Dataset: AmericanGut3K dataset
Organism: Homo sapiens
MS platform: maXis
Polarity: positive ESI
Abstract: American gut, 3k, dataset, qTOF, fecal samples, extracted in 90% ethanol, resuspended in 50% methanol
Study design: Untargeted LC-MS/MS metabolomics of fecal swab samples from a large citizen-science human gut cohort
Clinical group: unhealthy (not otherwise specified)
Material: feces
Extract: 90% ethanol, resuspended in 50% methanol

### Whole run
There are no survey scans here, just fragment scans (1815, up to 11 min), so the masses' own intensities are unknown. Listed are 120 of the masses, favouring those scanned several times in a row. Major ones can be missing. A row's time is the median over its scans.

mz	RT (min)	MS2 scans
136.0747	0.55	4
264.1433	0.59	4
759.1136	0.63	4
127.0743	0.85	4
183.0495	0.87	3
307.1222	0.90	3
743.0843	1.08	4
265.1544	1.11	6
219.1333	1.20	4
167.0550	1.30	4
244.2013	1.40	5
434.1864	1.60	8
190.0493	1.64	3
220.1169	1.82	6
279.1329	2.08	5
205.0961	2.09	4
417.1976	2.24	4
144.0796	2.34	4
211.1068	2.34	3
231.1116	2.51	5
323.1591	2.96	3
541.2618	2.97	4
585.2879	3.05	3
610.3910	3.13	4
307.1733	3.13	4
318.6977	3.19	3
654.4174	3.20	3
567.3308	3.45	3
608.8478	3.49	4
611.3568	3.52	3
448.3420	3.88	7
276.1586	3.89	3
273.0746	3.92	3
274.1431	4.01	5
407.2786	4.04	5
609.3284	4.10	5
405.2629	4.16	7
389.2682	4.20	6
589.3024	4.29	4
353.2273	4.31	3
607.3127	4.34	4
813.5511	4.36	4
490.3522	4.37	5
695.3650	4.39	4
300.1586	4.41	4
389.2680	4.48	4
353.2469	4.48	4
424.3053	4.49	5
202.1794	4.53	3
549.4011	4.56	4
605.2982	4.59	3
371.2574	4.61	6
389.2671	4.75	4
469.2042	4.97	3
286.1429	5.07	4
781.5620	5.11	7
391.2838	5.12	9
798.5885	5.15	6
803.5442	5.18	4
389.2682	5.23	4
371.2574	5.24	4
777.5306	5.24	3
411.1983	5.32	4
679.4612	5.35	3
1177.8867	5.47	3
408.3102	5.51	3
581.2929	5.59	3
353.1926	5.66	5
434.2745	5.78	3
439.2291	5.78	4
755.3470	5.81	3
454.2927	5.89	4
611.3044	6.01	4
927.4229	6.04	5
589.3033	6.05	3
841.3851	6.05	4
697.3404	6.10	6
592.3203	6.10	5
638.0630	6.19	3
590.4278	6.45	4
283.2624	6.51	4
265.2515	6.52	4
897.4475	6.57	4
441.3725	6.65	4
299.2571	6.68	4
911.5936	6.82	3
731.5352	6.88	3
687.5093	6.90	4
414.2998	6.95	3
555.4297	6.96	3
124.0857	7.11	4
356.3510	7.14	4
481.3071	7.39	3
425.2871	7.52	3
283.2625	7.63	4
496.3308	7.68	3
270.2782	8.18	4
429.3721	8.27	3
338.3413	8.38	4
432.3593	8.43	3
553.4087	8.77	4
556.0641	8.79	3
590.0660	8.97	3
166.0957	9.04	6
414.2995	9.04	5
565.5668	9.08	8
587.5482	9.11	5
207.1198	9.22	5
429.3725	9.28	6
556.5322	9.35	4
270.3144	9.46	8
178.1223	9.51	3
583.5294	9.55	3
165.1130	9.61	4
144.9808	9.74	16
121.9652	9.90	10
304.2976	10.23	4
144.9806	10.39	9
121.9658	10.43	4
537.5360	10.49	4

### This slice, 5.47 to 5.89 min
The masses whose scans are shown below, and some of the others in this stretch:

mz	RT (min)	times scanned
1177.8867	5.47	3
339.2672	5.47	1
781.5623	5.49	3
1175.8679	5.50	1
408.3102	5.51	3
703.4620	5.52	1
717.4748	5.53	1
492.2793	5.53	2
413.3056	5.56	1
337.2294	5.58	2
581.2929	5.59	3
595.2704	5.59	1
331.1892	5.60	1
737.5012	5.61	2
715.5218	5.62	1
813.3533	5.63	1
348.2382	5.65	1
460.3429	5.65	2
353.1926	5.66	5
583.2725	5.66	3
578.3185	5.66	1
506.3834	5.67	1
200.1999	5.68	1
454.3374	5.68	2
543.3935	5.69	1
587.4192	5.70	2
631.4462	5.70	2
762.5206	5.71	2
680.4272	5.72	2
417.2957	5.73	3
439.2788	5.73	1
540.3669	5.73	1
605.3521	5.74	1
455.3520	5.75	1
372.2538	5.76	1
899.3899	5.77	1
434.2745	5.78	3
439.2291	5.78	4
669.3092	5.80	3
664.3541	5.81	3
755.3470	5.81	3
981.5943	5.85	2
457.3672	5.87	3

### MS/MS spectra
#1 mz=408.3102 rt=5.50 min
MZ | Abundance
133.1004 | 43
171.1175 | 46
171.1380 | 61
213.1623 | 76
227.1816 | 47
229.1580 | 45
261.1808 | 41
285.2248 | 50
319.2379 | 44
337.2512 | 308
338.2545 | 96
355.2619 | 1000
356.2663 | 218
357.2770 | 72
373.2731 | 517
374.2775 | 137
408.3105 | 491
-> Composition C24H42NO4+; not identified further. Estimated probability 1.00.
Annotated peaks:
- 408.3105: C24H42NO4+ (precursor)
- 373.2731: C24H37O3+ (H2O + NH3 lost)
- 355.2619: C24H35O2+ (2 H2O + NH3 lost)
- 337.2512: C24H33O+
- 319.2379: C24H31+
- 261.1808: C17H25O2+ (C7H17NO2 lost)
- 213.1623: C16H21+
- 171.1380: C10H19O2+
- 171.1175: C13H15+
- 133.1004: C10H13+

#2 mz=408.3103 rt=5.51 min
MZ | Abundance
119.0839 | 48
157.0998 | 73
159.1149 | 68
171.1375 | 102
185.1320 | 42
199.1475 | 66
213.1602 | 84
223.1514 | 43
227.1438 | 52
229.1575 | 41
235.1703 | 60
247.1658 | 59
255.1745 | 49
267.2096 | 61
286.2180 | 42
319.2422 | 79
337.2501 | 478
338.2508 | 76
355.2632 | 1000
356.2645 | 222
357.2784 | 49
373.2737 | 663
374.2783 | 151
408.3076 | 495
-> [M+NH4]+ of C24H38O4; a weak lead is 7alpha-hydroxy-3-oxo-5beta-cholan-24-oate, CC(CCC(=O)O)C1CCC2C3C(O)CC4CC(=O)CCC4(C)C3CCC12C or something close to it. Estimated probability 0.66.
Chance of each structure for C24H38O4 [M+NH4]+:
- 7alpha-hydroxy-3-oxo-5beta-cholan-24-oate, CC(CCC(=O)O)C1CCC2C3C(O)CC4CC(=O)CCC4(C)C3CCC12C 40%
- 12alpha-hydroxy-3-oxo-5beta-cholan-24-oate, CC(CCC(=O)O)C1CCC2C3CCC4CC(=O)CCC4(C)C3CC(O)C12C 24%
- 3beta-Hydroxy-11-oxo-5beta-cholan-24-oic Acid, CC(CCC(=O)O)C1CCC2C3CCC4CC(O)CCC4(C)C3C(=O)CC12C 6%
- CC(CCC(=O)O)C1CCC2C3CC(=O)C4CC(O)CCC4(C)C3CCC12C 5%
- something else 25%
Annotated peaks:
- 408.3076: C24H42NO4+ (precursor)
- 373.2737: C24H37O3+ (H2O + NH3 lost)
- 355.2632: C24H35O2+ (2 H2O + NH3 lost)
- 337.2501: C24H33O+
- 319.2422: C24H31+
- 247.1658: C16H23O2+ (C8H19NO2 lost)
- 235.1703: C15H23O2+ (C9H19NO2 lost)
- 213.1602: C16H21+
- 199.1475: C15H19+
- 185.1320: C14H17+
- 171.1375: C10H19O2+
- 159.1149: C12H15+
- 157.0998: C12H13+
- 119.0839: C9H11+

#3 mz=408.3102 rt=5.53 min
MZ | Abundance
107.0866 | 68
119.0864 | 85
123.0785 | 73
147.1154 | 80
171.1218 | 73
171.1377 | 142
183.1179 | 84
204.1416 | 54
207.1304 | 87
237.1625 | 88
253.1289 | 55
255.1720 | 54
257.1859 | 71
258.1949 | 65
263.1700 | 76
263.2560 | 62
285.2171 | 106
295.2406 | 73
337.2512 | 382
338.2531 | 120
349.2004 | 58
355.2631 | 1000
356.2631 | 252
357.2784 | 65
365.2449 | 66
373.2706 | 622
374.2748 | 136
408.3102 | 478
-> Tentatively 3a,7k-chenodeoxy-cholic-acid, CC(CCC(=O)O)C1CCC2C3C(=O)CC4CC(O)CCC4(C)C3CCC12C (C24H38O4, [M+NH4]+). Estimated probability 0.56.
Chance of each structure for C24H38O4 [M+NH4]+:
- 3a,7k-chenodeoxy-cholic-acid, CC(CCC(=O)O)C1CCC2C3C(=O)CC4CC(O)CCC4(C)C3CCC12C 56%
- 7alpha-hydroxy-3-oxo-5beta-cholan-24-oate, CC(CCC(=O)O)C1CCC2C3C(O)CC4CC(=O)CCC4(C)C3CCC12C 14%
- Apocholic acid, CC(CCC(=O)O)C1CCC2=C3CCC4CC(O)CCC4(C)C3CC(O)C21C 3%
- something else 27%
Annotated peaks:
- 408.3102: C24H42NO4+ (precursor)
- 373.2706: C24H37O3+ (H2O + NH3 lost)
- 355.2631: C24H35O2+ (2 H2O + NH3 lost)
- 337.2512: C24H33O+
- 295.2406: C22H31+
- 171.1377: C10H19O2+
- 147.1154: C11H15+
- 123.0785: C8H11O+
- 119.0864: C9H11+
- 107.0866: C8H11+

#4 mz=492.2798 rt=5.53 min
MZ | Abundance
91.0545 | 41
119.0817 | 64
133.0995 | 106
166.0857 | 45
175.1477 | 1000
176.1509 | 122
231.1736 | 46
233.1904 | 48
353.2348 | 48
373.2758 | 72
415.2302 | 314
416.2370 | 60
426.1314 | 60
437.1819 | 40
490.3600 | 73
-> Likely formula C23H38O10 ([M+NH4]+, ion C23H42NO10+). Estimated probability 0.81. Class: Carboxylic acids and derivatives.
Chance of each structure for C23H38O10 [M+NH4]+:
- (4,6,7,9-tetraacetyloxy-5-propyldecan-2-yl) acetate, CCCC(C(CC(C)OC(C)=O)OC(C)=O)C(OC(C)=O)C(CC(C)OC(C)=O)OC(C)=O 9%
- CCCC(CC(CC(CC(CC(C)OC(C)=O)OC(C)=O)OC(C)=O)OC(C)=O)OC(C)=O (in silico) 5%
- something else 86%
Annotated peaks:
- 415.2302: C21H35O8+ (C2H7NO2 lost)
- 233.1904: C16H25O+
- 231.1736: C16H23O+
- 175.1477: C13H19+
- 166.0857: C9H12NO2+
- 133.0995: C10H13+
- 91.0545: C7H7+

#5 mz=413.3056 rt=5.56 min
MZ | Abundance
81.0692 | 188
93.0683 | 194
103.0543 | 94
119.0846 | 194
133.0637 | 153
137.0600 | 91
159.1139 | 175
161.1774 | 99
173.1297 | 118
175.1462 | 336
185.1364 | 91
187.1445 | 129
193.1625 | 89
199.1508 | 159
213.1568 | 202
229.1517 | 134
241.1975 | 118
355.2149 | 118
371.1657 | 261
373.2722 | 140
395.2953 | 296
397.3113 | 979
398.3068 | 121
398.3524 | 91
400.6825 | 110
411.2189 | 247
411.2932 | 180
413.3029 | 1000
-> Composition C27H41O3+; not identified further. This scan alone may not settle the call.

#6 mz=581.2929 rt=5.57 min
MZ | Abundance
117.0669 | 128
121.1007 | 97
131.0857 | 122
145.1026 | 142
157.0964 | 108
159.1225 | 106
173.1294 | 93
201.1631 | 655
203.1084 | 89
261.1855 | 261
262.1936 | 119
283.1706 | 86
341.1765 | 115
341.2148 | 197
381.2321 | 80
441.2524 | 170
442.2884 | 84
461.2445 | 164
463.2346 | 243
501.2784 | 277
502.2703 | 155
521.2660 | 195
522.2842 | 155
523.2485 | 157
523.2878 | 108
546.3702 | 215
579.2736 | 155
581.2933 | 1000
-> Tentative composition C30H45O11+. This scan alone may not settle the call. Estimated probability 0.79.
Annotated peaks:
- 581.2933: C30H45O11+ (precursor)
- 523.2878: C28H43O9+ (C2H2O2 lost)
- 523.2485: C27H39O10+ (C3H6O lost)
- 521.2660: C28H41O9+ (C2H4O2 lost)
- 501.2784: C29H41O7+ (CH4O4 lost)
- 463.2346: C25H35O8+ (C5H10O3 lost)
- 341.2148: C15H33O8+
- 261.1855: C17H25O2+
- 201.1631: C15H21+
- 131.0857: C10H11+
- 121.1007: C9H13+

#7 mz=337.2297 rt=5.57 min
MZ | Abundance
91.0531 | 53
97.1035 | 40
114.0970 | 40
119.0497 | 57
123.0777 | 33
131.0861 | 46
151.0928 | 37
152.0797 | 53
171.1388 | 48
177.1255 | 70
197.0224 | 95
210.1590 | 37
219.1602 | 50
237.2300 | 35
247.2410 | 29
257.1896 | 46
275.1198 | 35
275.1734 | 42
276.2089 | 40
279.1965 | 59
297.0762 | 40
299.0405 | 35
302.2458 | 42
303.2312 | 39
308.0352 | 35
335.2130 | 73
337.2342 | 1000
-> Tentative composition C18H34NaO4+. This scan alone may not settle the call.

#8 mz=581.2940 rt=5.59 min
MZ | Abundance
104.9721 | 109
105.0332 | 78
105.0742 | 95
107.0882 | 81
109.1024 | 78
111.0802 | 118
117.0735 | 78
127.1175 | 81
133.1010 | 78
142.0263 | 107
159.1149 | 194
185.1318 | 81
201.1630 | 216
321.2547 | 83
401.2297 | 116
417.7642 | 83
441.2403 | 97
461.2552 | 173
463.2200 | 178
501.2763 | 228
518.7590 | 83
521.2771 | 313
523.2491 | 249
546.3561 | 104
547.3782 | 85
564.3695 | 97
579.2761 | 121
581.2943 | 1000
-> Tentative composition C30H45O11+. This scan alone may not settle the call. Estimated probability 0.79.
Annotated peaks:
- 581.2943: C30H45O11+ (precursor)
- 523.2491: C27H39O10+ (C3H6O lost)
- 521.2771: C28H41O9+ (C2H4O2 lost)
- 501.2763: C29H41O7+ (CH4O4 lost)
- 461.2552: C26H37O7+ (C4H8O4 lost)
- 401.2297: C24H33O5+ (C6H12O6 lost)
- 321.2547: C24H33+
- 201.1630: C15H21+
- 185.1318: C14H17+
- 159.1149: C12H15+
- 133.1010: C10H13+
- 111.0802: C7H11O+
- 109.1024: C8H13+
- 105.0332: C7H5O+

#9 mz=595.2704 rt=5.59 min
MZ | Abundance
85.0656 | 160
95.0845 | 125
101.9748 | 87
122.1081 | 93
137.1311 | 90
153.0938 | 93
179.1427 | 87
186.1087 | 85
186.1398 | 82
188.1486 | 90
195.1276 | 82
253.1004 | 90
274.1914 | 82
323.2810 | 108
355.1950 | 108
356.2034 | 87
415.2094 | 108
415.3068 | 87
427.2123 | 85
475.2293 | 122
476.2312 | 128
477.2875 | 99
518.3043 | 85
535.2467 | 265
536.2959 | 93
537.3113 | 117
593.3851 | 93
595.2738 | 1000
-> Tentative composition C28H44NaO12+. This scan alone may not settle the call. Estimated probability 0.83.
Annotated peaks:
- 595.2738: C28H44NaO12+ (precursor)
- 535.2467: C26H40NaO10+ (C2H4O2 lost)
- 415.2094: C22H32NaO6+ (C6H12O6 lost)
- 355.1950: C15H31O9+
- 179.1427: C12H19O+
- 95.0845: C7H11+
- 85.0656: C5H9O+

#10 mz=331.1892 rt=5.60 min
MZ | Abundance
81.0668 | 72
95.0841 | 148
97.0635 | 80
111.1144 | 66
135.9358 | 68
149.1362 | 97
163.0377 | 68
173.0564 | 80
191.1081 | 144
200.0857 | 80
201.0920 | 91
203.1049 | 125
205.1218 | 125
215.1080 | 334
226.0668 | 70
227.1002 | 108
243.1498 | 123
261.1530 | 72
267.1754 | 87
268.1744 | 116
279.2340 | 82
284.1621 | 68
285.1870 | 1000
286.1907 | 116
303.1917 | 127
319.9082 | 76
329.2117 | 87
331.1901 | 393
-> Likely formula C20H26O4 ([M+H]+, ion C20H27O4+).

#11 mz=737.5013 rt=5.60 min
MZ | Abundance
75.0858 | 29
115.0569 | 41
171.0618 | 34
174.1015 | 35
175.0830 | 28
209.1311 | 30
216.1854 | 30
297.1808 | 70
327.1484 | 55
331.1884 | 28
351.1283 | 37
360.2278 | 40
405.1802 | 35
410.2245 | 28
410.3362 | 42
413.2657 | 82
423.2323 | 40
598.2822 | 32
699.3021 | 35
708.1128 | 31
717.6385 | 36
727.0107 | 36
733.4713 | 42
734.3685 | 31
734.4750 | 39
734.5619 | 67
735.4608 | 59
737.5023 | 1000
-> Tentative composition C36H74NaO13+. This ion alone may not settle the call.

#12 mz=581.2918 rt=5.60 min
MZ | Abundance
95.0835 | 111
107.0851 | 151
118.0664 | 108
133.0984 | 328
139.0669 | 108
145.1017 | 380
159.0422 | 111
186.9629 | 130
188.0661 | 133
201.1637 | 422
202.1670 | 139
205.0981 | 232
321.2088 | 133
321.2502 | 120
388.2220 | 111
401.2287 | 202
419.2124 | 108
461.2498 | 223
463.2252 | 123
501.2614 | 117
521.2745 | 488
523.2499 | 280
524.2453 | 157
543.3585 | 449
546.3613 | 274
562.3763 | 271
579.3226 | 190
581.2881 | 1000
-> Tentative composition C30H45O11+. This scan alone may not settle the call.

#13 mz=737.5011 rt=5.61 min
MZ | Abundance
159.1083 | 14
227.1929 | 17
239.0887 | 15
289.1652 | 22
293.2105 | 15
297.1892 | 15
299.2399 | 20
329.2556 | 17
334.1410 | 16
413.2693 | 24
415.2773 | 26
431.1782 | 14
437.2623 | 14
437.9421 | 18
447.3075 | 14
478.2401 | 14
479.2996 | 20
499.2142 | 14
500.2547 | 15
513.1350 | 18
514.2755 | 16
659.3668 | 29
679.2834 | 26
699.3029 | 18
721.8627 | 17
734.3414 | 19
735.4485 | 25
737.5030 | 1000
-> Tentative composition C36H74NaO13+. This ion alone may not settle the call.

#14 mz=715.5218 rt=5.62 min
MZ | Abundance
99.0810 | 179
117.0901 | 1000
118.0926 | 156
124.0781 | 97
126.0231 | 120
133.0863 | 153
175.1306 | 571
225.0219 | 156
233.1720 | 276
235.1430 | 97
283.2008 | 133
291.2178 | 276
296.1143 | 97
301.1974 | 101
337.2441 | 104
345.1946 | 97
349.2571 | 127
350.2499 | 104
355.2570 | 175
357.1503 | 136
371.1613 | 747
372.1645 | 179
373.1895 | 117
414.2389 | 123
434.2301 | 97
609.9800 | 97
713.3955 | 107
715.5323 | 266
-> Tentatively PPG (12), CC(O)COC(C)COC(C)COC(C)COC(C)COC(C)COC(C)COC(C)COC(C)COC(C)COC(C)COC(C)CO (C36H74O13, [M+H]+). This scan alone may not settle the call. Estimated probability 0.60.
Chance of each structure for C36H74O13 [M+H]+:
- PPG (12), CC(O)COC(C)COC(C)COC(C)COC(C)COC(C)COC(C)COC(C)COC(C)COC(C)COC(C)COC(C)CO 60%
- something else 40%
Annotated peaks:
- 355.2570: C24H35O2+
- 349.2571: C18H37O6+
- 301.1974: C16H29O5+
- 291.2178: C15H31O5+
- 283.2008: C20H27O+
- 233.1720: C12H25O4+
- 225.0219: C6H9O9+
- 175.1306: C9H19O3+
- 133.0863: C6H13O3+
- 117.0901: C6H13O2+
- 99.0810: C6H11O+

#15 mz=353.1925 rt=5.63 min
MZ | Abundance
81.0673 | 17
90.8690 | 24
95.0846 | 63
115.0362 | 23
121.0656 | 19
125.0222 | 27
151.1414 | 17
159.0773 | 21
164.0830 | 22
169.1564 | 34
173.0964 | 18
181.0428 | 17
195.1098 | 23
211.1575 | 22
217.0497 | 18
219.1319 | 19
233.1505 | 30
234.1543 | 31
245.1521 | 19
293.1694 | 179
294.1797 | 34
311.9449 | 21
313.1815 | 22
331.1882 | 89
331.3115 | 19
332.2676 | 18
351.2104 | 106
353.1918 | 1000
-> Composition C17H30NaO6+; not identified further. This scan alone may not settle the call. Estimated probability 0.92.
Annotated peaks:
- 353.1918: C17H30NaO6+ (precursor)
- 293.1694: C15H26NaO4+ (C2H4O2 lost)
- 219.1319: C12H20NaO2+ (C5H10O4 lost)
- 173.0964: C12H13O+
- 169.1564: C11H21O+ (C6H9NaO5 lost)
- 159.0773: C9H12NaO+ (C8H18O5 lost)
- 125.0222: C6H5O3+
- 121.0656: C8H9O+
- 115.0362: C3H8NaO3+
- 95.0846: C7H11+

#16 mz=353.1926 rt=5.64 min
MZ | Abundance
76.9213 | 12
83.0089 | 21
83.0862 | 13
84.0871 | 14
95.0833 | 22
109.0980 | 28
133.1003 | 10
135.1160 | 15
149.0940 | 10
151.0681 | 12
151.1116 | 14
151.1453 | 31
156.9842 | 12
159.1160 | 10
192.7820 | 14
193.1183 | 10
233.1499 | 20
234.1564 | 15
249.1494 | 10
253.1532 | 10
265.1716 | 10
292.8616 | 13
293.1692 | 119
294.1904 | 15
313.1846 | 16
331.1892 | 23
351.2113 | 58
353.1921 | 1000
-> Tentative composition C17H30NaO6+. Estimated probability 0.53.
Annotated peaks:
- 353.1921: C17H30NaO6+ (precursor)
- 293.1692: C15H26NaO4+ (C2H4O2 lost)
- 249.1494: C15H21O3+
- 193.1183: C10H18NaO2+ (C7H12O4 lost)
- 159.1160: C12H15+
- 151.1116: C10H15O+
- 135.1160: C10H15+
- 133.1003: C10H13+
- 83.0862: C6H11+
- 83.0089: C2H4NaO2+

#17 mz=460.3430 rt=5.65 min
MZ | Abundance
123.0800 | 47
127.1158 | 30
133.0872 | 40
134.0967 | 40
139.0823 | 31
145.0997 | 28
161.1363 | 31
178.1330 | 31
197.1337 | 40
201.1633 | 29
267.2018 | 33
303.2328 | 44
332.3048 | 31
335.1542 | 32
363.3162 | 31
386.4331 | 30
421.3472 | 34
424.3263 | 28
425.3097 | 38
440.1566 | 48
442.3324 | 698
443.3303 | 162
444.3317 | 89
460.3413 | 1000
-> Likely formula C28H45NO4 ([M+H]+, ion C28H46NO4+). This scan alone may not settle the call. Estimated probability 0.71.
Annotated peaks:
- 460.3413: C28H46NO4+ (precursor)
- 442.3324: C28H44NO3+ (H2O lost)
- 303.2328: C20H31O2+ (C8H15NO2 lost)
- 201.1633: C15H21+
- 145.0997: C11H13+
- 134.0967: C9H12N+
- 123.0800: C8H11O+

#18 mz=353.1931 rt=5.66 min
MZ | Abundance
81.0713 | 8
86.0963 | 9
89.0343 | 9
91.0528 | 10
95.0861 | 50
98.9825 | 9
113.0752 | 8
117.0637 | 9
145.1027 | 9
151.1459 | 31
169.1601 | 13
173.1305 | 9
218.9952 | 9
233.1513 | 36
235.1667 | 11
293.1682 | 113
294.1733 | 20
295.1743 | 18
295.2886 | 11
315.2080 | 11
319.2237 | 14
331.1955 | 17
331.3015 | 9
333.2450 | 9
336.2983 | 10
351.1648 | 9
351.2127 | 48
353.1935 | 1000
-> Composition C17H30NaO6+; not identified further. This scan alone may not settle the call. Estimated probability 0.91.
Annotated peaks:
- 353.1935: C17H30NaO6+ (precursor)
- 293.1682: C15H26NaO4+ (C2H4O2 lost)
- 95.0861: C7H11+

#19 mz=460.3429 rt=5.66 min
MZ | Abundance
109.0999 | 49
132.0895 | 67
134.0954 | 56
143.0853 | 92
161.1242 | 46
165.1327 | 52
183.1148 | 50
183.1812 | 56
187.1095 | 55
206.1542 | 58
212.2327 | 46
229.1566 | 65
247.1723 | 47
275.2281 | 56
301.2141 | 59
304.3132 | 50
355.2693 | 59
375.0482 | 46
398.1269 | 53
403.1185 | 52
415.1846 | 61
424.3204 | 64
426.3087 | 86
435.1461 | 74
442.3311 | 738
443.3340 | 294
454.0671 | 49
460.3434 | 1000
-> Tentative composition C28H46NO4+. Estimated probability 0.73.
Annotated peaks:
- 460.3434: C28H46NO4+ (precursor)
- 442.3311: C28H44NO3+ (H2O lost)
- 424.3204: C28H42NO2+ (2 H2O lost)
- 301.2141: C20H29O2+ (C8H17NO2 lost)
- 229.1566: C16H21O+
- 206.1542: C13H20NO+
- 187.1095: C13H15O+
- 183.1148: C14H15+
- 143.0853: C11H11+
- 134.0954: C9H12N+
- 109.0999: C8H13+

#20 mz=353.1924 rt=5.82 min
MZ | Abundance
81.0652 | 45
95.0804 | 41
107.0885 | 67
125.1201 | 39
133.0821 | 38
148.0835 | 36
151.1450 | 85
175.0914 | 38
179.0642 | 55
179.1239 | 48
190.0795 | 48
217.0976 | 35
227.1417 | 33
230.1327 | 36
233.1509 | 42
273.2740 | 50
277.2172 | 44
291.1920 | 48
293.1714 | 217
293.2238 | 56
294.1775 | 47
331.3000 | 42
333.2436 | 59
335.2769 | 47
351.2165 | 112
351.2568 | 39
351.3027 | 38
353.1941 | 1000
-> Tentative composition C17H30NaO6+.

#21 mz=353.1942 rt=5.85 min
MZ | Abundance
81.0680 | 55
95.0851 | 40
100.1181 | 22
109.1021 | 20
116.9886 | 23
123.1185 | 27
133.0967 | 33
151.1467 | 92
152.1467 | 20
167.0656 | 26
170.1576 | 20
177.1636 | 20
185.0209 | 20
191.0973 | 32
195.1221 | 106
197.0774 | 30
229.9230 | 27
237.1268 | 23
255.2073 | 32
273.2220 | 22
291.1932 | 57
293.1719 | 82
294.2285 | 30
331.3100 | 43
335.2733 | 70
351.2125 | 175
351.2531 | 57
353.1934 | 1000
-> Tentative composition C17H30NaO6+. This scan alone may not settle the call.

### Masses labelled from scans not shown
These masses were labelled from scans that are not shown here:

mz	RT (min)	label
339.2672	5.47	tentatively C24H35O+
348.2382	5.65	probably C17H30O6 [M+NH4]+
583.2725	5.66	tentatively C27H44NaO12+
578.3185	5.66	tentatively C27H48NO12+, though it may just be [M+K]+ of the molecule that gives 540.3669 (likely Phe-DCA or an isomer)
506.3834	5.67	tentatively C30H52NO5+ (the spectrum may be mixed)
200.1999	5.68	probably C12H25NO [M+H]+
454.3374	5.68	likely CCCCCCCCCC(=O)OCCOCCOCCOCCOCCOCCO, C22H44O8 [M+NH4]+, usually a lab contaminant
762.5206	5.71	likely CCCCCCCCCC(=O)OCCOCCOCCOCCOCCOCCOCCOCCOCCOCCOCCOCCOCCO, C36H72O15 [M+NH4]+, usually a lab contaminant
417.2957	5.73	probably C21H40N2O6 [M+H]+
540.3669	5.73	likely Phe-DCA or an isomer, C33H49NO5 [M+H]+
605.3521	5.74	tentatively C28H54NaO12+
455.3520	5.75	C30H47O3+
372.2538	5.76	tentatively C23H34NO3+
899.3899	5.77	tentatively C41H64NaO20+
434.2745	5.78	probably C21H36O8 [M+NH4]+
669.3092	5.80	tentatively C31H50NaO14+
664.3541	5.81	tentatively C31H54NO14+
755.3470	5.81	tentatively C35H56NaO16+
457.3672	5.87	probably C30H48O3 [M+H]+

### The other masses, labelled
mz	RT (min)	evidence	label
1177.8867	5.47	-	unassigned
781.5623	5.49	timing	probably [2M+H]+ of the molecule that gives 408.3102 (tentatively 7alpha-hydroxy-3-oxo-5beta-cholan-24-oate or an isomer)
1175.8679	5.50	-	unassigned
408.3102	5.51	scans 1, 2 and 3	tentatively 7alpha-hydroxy-3-oxo-5beta-cholan-24-oate or an isomer, C24H38O4 [M+NH4]+
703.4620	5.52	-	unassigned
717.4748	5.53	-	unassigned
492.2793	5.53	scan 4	probably C23H38O10 [M+NH4]+
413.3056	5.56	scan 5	probably C27H41O3+
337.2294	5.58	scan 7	tentatively C18H34NaO4+
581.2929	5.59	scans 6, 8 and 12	tentatively C30H45O11+
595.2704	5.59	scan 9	tentatively C28H44NaO12+
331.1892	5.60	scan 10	probably C20H26O4 [M+H]+
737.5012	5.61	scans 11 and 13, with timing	probably [M+Na]+ of the molecule that gives 715.5218 (tentatively PPG (12)), usually a lab contaminant
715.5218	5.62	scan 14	tentatively PPG (12), C36H74O13 [M+H]+, usually a lab contaminant
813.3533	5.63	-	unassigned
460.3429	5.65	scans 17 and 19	probably C28H45NO4 [M+H]+
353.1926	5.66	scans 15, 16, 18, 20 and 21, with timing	probably [M+Na]+ of the molecule that gives 348.2382 (C17H30O6)
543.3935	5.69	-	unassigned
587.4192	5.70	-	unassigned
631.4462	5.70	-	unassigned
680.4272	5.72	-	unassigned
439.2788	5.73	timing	probably [M+Na]+ of the molecule that gives 417.2957 (C21H40N2O6)
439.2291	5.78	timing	probably [M+Na]+ of the molecule that gives 434.2745 (C21H36O8)
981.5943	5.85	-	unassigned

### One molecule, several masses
- At 5.51 min, 2 masses probably come from one molecule, tentatively 7alpha-hydroxy-3-oxo-5beta-cholan-24-oate or an isomer (C24H38O4): 408.3102 [M+NH4]+ and 781.5623 [2M+H]+.
- At 5.62 min, 2 masses probably come from one molecule, tentatively PPG (12) (C36H74O13), usually a lab contaminant: 715.5218 [M+H]+ and 737.5012 [M+Na]+.
- At 5.65 min, 2 masses probably come from one molecule, C17H30O6: 348.2382 [M+NH4]+ and 353.1926 [M+Na]+.
- At 5.73 min, 2 masses probably come from one molecule, C21H40N2O6: 417.2957 [M+H]+ and 439.2788 [M+Na]+.
- At 5.78 min, 2 masses probably come from one molecule, C21H36O8: 434.2745 [M+NH4]+ and 439.2291 [M+Na]+.